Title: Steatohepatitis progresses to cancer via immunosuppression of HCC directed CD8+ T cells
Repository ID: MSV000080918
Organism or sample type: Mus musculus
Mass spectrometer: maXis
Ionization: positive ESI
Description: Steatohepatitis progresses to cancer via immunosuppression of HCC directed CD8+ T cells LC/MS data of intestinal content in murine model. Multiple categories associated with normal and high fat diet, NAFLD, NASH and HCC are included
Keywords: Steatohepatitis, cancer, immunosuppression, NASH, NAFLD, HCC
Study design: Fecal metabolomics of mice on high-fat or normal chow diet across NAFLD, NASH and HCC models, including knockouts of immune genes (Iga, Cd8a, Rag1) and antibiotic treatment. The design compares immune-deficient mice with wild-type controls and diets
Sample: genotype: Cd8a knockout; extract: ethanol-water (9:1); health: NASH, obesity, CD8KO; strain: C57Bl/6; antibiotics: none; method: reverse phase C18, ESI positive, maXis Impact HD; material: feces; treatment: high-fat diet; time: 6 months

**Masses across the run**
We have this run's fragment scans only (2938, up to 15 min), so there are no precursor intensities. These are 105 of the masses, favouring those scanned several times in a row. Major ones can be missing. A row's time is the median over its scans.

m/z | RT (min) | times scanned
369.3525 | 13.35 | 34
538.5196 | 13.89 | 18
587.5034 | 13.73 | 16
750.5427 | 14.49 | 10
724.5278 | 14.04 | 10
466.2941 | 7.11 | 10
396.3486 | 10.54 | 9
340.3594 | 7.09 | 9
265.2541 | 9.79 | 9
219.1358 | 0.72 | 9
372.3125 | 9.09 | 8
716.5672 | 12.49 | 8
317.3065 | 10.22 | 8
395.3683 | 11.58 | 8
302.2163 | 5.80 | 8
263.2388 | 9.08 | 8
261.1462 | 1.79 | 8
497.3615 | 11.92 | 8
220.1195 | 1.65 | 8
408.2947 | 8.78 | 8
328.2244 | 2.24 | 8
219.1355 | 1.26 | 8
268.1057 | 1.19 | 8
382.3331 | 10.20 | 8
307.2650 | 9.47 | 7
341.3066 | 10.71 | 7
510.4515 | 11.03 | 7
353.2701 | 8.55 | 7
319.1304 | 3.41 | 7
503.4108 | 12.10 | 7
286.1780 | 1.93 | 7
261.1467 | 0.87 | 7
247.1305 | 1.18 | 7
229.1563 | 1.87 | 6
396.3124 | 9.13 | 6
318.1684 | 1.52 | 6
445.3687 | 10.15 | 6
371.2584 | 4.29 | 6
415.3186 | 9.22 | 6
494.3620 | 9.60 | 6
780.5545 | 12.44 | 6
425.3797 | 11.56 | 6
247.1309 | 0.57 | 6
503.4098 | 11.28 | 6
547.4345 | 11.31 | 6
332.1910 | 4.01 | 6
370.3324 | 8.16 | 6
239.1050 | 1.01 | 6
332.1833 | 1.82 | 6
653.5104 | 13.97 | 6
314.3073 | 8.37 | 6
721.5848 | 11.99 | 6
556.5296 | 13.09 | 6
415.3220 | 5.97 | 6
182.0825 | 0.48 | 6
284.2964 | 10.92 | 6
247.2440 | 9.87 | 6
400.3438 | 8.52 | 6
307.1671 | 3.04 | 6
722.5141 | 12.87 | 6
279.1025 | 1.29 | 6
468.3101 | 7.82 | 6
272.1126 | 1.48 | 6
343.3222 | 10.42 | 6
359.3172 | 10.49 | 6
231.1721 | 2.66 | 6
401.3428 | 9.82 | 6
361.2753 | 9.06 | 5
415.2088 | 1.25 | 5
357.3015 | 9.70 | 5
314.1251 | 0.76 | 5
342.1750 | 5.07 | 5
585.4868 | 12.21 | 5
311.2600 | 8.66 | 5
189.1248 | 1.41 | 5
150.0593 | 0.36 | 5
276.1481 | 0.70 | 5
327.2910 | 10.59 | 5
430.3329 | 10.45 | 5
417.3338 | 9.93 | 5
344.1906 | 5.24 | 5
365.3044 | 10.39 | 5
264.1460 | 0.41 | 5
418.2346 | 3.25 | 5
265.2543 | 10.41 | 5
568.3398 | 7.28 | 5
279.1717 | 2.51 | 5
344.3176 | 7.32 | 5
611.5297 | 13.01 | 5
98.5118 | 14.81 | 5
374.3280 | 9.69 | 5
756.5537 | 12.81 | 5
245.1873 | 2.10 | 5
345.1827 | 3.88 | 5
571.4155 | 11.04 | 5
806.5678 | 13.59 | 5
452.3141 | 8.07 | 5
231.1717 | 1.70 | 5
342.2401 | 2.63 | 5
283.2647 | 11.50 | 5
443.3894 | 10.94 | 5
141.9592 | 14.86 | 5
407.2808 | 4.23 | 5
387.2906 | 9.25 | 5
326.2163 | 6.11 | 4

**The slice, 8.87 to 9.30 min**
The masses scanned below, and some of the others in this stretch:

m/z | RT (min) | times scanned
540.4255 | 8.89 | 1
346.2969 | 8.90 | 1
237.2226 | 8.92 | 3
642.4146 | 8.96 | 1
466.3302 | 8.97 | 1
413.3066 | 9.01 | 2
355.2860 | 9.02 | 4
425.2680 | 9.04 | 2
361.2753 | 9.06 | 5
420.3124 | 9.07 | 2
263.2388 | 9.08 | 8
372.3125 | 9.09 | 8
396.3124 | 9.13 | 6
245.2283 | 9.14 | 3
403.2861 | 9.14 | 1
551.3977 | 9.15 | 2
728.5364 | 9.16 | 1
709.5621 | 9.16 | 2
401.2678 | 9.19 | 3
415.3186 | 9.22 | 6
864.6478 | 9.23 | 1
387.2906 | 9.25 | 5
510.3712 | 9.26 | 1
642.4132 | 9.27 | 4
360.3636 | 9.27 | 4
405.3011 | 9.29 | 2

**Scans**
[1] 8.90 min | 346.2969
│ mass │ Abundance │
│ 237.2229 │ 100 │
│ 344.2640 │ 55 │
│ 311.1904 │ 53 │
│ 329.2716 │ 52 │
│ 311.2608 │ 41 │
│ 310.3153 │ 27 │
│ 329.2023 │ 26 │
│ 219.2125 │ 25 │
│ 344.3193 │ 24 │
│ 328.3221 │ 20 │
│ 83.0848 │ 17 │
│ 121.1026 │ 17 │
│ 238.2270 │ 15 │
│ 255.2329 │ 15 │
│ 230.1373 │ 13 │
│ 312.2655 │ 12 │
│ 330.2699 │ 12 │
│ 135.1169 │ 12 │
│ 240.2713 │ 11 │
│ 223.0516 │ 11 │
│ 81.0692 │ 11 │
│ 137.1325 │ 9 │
Likely the lipid MG 16:1 (C19H36O4, [M+NH4]+). (p = 0.76)

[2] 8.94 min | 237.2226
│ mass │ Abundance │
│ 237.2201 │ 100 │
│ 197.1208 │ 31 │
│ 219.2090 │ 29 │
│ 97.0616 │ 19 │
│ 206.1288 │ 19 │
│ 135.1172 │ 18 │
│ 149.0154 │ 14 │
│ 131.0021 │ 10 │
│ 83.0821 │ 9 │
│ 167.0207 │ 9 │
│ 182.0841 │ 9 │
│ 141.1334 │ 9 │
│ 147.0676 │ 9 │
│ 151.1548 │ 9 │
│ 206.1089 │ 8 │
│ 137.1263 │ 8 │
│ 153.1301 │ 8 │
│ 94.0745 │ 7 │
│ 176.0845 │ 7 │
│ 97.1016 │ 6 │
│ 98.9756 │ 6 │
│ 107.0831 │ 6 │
Peaks explained: 135.1172 C10H15+, 97.1016 C7H13+. Composition C16H29O+; not identified further.

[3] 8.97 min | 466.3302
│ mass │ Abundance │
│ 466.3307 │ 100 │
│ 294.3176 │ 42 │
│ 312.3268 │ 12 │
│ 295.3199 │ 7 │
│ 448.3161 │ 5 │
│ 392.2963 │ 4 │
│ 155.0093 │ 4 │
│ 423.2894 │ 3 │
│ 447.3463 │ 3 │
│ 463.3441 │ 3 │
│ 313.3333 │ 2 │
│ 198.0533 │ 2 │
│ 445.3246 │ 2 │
Likely formula C23H48NO6P ([M+H]+, ion C23H49NO6P+). (p = 0.93). Likely class: Glycerophospholipids.
Structure candidates for C23H48NO6P [M+H]+, most likely first: 0.09 CCCCCCCCC=CCCCCCCCCNCCOP(=O)(O)OCC(O)CO (in silico); 0.91 none of these

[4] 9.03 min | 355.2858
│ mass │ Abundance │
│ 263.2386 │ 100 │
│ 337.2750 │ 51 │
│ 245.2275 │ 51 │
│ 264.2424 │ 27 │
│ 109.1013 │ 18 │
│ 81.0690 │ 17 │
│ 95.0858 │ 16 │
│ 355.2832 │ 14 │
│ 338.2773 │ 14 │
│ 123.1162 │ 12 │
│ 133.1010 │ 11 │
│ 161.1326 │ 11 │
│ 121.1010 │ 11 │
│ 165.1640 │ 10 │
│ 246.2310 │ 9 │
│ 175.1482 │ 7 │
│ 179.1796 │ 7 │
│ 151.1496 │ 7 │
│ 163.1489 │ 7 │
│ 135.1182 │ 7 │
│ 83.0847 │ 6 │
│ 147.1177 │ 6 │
C21H38O4, seen as [M+H]+: MG 18:2.

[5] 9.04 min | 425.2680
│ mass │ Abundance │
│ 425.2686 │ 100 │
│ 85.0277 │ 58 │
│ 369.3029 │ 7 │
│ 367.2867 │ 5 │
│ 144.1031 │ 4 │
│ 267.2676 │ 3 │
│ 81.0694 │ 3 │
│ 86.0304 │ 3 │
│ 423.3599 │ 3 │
A weak lead: LPA 17:0, C20H41O7P, [M+H]+. This scan alone may not settle the call. (p = 0.53)

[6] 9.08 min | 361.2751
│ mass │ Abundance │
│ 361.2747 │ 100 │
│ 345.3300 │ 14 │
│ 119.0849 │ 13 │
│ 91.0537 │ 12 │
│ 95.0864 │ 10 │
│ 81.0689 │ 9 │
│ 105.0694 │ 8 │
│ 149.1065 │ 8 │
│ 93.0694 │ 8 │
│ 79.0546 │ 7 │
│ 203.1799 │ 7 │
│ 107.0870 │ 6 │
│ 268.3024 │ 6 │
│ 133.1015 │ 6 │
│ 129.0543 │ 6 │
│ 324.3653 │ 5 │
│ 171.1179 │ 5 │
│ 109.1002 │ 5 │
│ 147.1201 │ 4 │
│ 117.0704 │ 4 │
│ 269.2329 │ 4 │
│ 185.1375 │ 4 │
Peaks explained: 119.0849 C9H11+, 91.0537 C7H7+. Tentatively O-Arachidonoyl Glycidol, CCCCCC=CCC=CCC=CCC=CCCCC(=O)OCC1CO1 or a related isomer (C23H36O3, [M+H]+). (p = 0.52)

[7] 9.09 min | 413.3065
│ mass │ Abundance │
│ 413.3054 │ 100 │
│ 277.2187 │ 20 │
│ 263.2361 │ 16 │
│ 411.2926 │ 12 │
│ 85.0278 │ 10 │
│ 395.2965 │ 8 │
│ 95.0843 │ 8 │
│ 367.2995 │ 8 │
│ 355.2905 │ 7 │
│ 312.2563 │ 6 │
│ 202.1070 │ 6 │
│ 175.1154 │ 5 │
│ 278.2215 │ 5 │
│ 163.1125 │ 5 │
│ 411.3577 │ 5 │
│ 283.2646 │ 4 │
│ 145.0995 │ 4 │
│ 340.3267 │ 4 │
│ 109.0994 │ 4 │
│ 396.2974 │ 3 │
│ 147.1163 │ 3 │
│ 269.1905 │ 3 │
Assigned product ions: 277.2187 C18H29O2+, 263.2361 C18H31O+, 85.0278 C4H5O2+. Composition C27H41O3+; not identified further. (p = 0.99).
Structure candidates for C27H40O3 [M+H]+, most likely first: 0.33 Calcipotriol, C=C1C(=CC=C2CCCC3(C)C2CCC3C(C)C=CC(O)C2CC2)CC(O)CC1O; 0.05 CC(CCC1OC1(C)C)C1CCC2C3C4OC4C4=CC(=O)CCC4(C)C3CCC12C; 0.05 CC(CCCC(C)C1CCC2C3CC=C4C=C(O)C=CC4(C)C3CCC12C)C(=O)O; 0.04 C=C1C(=CC=C2CCCC3(C)C2CCC3C(C)C=C=CC(C)(C)O)CC(O)CC1O; 0.53 none of these

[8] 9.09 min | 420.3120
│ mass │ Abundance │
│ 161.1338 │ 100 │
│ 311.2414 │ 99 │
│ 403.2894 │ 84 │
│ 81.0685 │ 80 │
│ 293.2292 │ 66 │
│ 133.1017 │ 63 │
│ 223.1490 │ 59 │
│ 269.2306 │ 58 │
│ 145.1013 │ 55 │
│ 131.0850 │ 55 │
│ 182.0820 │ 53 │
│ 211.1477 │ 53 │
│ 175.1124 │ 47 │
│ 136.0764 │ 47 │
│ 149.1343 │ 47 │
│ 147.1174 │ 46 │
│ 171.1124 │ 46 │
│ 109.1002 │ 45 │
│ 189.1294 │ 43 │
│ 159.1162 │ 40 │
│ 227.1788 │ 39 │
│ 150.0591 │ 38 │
Best ion formula, uncertain: C25H42NO4+. (p = 0.83)

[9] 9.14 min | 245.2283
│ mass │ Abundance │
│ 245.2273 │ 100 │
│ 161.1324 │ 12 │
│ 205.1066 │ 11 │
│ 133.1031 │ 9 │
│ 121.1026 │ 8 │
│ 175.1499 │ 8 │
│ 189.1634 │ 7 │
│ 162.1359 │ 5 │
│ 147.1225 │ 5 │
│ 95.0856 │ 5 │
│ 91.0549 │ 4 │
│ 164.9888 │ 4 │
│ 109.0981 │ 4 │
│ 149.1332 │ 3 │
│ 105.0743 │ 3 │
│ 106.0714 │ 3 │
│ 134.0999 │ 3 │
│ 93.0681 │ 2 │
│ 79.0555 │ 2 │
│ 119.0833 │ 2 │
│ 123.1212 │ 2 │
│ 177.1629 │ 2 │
Peaks explained: 189.1634 C14H21+, 161.1324 C12H17+, 149.1332 C11H17+, 121.1026 C9H13+, 95.0856 C7H11+, 91.0549 C7H7+. Best ion formula, uncertain: C18H29+. Possibly formed in the source.

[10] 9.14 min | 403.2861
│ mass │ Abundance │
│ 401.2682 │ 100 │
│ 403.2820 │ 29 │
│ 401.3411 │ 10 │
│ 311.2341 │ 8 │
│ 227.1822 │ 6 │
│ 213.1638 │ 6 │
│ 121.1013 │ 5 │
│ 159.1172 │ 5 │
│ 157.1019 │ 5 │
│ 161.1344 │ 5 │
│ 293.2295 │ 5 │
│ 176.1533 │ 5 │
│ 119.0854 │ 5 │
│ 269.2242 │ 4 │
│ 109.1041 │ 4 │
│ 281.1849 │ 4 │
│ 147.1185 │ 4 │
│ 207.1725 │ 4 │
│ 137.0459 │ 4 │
Best ion formula, uncertain: C25H39O4+. This scan alone may not settle the call.

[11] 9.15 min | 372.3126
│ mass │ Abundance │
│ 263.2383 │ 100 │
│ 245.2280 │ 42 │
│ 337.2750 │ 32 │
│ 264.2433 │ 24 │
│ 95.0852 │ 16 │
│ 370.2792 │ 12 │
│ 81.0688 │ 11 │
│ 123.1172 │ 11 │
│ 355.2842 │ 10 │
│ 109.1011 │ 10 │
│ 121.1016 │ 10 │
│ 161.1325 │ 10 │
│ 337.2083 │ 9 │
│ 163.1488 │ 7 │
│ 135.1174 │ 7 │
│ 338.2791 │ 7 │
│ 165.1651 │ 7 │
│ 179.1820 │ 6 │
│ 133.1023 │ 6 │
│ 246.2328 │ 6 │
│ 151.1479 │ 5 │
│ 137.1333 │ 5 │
Appears at about the same time as scan 4, and the two masses fit one molecule, C21H38O4, as [M+H]+ there and [M+NH4]+ here. Peaks explained: 337.2750 C21H37O3+, 263.2383 C18H31O+, 245.2280 C18H29+, 123.1172 C9H15+, 95.0852 C7H11+, 81.0688 C6H9+. Level 3: C21H38O4 | [M+NH4]+ | MG 18:2 or isomer.

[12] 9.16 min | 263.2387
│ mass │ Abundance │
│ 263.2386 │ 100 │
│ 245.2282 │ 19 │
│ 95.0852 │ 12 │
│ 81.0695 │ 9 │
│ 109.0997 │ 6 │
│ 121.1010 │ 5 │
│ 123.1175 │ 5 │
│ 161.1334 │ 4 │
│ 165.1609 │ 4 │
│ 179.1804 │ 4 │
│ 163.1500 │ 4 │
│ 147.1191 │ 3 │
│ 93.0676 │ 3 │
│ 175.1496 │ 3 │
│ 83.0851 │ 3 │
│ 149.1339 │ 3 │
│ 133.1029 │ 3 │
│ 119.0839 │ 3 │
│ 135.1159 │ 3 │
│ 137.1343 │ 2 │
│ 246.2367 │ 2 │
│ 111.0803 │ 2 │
Assigned product ions: 245.2282 C18H29+, 95.0852 C7H11+, 81.0695 C6H9+. Composition C18H31O+; not identified further. Possibly formed in the source. (p = 1.00)

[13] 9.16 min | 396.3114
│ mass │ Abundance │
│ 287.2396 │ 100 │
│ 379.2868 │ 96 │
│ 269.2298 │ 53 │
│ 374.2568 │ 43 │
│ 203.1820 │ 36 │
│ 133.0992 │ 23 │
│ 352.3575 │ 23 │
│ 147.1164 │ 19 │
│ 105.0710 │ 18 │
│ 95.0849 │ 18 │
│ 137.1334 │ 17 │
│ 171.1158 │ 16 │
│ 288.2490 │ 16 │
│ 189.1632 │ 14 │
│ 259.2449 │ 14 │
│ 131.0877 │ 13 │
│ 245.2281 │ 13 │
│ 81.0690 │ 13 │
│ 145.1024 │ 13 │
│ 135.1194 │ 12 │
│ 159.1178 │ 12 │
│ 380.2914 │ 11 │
A weak lead: MG 20:4, C23H38O4, [M+NH4]+. (p = 0.67)

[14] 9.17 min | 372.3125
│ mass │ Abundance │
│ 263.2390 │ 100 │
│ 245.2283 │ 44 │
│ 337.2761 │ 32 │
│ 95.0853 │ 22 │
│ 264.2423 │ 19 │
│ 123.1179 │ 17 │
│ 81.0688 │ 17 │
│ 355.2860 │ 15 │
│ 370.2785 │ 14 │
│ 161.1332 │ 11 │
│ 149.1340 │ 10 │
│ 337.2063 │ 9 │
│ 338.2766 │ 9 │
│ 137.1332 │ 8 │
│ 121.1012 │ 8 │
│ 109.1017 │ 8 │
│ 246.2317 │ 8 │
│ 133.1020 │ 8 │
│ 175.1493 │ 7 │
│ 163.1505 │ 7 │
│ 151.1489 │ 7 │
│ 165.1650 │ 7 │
Comes out with scan 4, and together they fit one molecule, C21H38O4, as [M+H]+ there and [M+NH4]+ here. [M+NH4]+ of C21H38O4. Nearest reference: MG 18:2; the fit is partial.

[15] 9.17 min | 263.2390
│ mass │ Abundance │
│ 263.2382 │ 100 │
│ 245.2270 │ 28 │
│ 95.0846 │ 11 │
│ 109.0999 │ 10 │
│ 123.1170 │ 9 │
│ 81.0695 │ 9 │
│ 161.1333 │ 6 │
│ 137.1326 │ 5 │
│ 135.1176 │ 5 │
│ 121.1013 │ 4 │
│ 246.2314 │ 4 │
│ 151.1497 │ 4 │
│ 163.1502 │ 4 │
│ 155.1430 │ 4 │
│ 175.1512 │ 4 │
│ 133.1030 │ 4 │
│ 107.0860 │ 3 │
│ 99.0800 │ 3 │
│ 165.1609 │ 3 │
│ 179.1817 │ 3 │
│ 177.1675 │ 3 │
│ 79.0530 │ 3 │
Composition C18H31O+; not identified further. (p = 1.00) Likely class: Fatty Acyls. Possibly formed in the source.

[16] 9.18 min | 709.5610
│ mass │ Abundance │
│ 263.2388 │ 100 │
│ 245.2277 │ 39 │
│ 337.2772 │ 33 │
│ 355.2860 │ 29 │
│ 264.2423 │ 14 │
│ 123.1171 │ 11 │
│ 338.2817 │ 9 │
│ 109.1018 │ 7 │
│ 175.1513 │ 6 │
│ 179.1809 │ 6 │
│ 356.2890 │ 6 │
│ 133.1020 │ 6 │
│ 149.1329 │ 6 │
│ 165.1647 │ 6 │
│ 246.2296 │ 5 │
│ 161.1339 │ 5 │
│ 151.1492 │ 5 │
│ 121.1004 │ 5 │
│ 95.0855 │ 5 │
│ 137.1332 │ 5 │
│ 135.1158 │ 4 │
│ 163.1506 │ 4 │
Composition C42H77O8+; not identified further. (p = 1.00)

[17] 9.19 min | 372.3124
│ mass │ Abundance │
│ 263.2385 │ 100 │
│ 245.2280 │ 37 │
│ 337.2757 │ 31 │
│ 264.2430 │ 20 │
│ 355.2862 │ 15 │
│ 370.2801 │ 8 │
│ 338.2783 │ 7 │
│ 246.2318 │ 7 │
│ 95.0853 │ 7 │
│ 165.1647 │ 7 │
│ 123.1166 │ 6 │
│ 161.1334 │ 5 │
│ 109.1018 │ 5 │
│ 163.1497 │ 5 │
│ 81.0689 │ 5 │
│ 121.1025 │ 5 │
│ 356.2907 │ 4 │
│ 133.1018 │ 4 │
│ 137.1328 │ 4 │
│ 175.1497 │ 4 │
Appears at about the same time as scan 4, and together they fit one molecule, C21H38O4, as [M+H]+ there and [M+NH4]+ here. So this ion is probably C21H42NO4+.

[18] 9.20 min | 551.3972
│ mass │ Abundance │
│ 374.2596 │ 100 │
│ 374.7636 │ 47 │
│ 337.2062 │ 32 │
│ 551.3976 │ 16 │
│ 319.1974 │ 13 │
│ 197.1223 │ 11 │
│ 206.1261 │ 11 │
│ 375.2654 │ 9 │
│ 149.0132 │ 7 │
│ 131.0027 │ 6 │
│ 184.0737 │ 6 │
Best ion formula, uncertain: C31H56N2O4P+. Another ion of the same compound would help confirm this. (p = 0.56)

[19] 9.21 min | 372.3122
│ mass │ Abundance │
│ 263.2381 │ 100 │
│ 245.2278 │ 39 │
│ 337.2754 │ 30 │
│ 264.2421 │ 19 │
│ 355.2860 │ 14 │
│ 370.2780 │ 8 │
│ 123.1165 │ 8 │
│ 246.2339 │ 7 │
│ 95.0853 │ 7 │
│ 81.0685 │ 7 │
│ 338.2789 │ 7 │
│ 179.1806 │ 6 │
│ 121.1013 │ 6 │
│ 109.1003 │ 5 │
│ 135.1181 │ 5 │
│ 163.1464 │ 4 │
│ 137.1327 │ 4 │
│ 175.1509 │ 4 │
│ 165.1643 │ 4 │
Elutes with scan 4, and the two masses fit one molecule, C21H38O4, as [M+H]+ there and [M+NH4]+ here. The ion is then C21H42NO4+.

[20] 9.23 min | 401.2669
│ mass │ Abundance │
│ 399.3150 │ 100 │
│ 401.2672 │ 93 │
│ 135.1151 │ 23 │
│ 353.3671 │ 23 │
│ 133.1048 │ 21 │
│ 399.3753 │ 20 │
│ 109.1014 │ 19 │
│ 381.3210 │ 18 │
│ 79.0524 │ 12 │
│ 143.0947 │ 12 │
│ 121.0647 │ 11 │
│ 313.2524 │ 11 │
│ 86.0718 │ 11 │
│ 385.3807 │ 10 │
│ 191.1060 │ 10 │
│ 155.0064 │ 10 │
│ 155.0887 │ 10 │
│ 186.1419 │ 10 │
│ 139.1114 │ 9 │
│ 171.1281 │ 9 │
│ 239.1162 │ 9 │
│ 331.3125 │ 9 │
Appears at about the same time as scan 13, and the two masses fit one molecule, C23H38O4, as [M+NH4]+ there and [M+Na]+ here. That would make the ion C23H38NaO4+.

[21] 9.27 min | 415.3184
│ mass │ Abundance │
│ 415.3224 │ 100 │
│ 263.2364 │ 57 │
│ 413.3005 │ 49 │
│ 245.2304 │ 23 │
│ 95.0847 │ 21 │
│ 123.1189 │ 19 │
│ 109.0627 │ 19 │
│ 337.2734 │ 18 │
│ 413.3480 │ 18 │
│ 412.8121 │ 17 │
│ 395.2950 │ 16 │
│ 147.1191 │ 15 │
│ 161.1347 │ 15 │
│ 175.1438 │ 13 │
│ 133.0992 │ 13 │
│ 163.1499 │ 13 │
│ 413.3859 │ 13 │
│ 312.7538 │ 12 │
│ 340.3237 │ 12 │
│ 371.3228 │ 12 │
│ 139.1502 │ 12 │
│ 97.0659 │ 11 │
Best ion formula, uncertain: C27H43O3+. This scan alone may not settle the call.

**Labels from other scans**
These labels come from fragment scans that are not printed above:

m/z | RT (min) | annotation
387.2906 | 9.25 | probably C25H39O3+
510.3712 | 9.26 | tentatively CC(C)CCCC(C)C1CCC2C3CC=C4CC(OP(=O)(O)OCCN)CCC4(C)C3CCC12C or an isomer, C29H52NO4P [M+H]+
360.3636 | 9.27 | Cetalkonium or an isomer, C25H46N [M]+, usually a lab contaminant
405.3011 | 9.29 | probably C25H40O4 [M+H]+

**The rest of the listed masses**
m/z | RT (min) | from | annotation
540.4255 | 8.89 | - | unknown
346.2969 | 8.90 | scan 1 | likely MG 16:1, C19H36O4 [M+NH4]+
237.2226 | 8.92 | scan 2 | probably C16H29O+
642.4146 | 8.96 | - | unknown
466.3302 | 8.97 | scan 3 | probably C23H48NO6P [M+H]+
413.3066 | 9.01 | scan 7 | C27H41O3+
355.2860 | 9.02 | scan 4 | putatively MG 18:2, C21H38O4 [M+H]+
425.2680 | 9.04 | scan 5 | tentatively LPA 17:0, C20H41O7P [M+H]+
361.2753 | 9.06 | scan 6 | tentatively O-Arachidonoyl Glycidol or an isomer, C23H36O3 [M+H]+, usually a lab contaminant
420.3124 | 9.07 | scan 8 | tentatively C25H42NO4+
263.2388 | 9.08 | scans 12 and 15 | C18H31O+
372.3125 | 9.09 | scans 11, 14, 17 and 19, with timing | probably [M+NH4]+ of the molecule that gives 355.2860 (putatively MG 18:2)
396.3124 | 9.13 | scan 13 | tentatively MG 20:4, C23H38O4 [M+NH4]+
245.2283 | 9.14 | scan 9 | tentatively C18H29+
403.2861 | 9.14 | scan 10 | tentatively C25H39O4+
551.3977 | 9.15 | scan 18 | tentatively C31H56N2O4P+
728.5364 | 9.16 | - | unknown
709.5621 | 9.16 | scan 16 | C42H77O8+
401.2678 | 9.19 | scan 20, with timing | probably [M+Na]+ of the molecule that gives 396.3124 (tentatively MG 20:4)
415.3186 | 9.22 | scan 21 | tentatively C27H43O3+
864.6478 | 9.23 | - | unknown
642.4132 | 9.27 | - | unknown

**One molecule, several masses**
- At 9.02 min, 2 masses probably come from one molecule, putatively MG 18:2 (C21H38O4): 355.2860 [M+H]+ and 372.3125 [M+NH4]+.
- At 9.13 min, 2 masses probably come from one molecule, tentatively MG 20:4 (C23H38O4): 396.3124 [M+NH4]+ and 401.2678 [M+Na]+.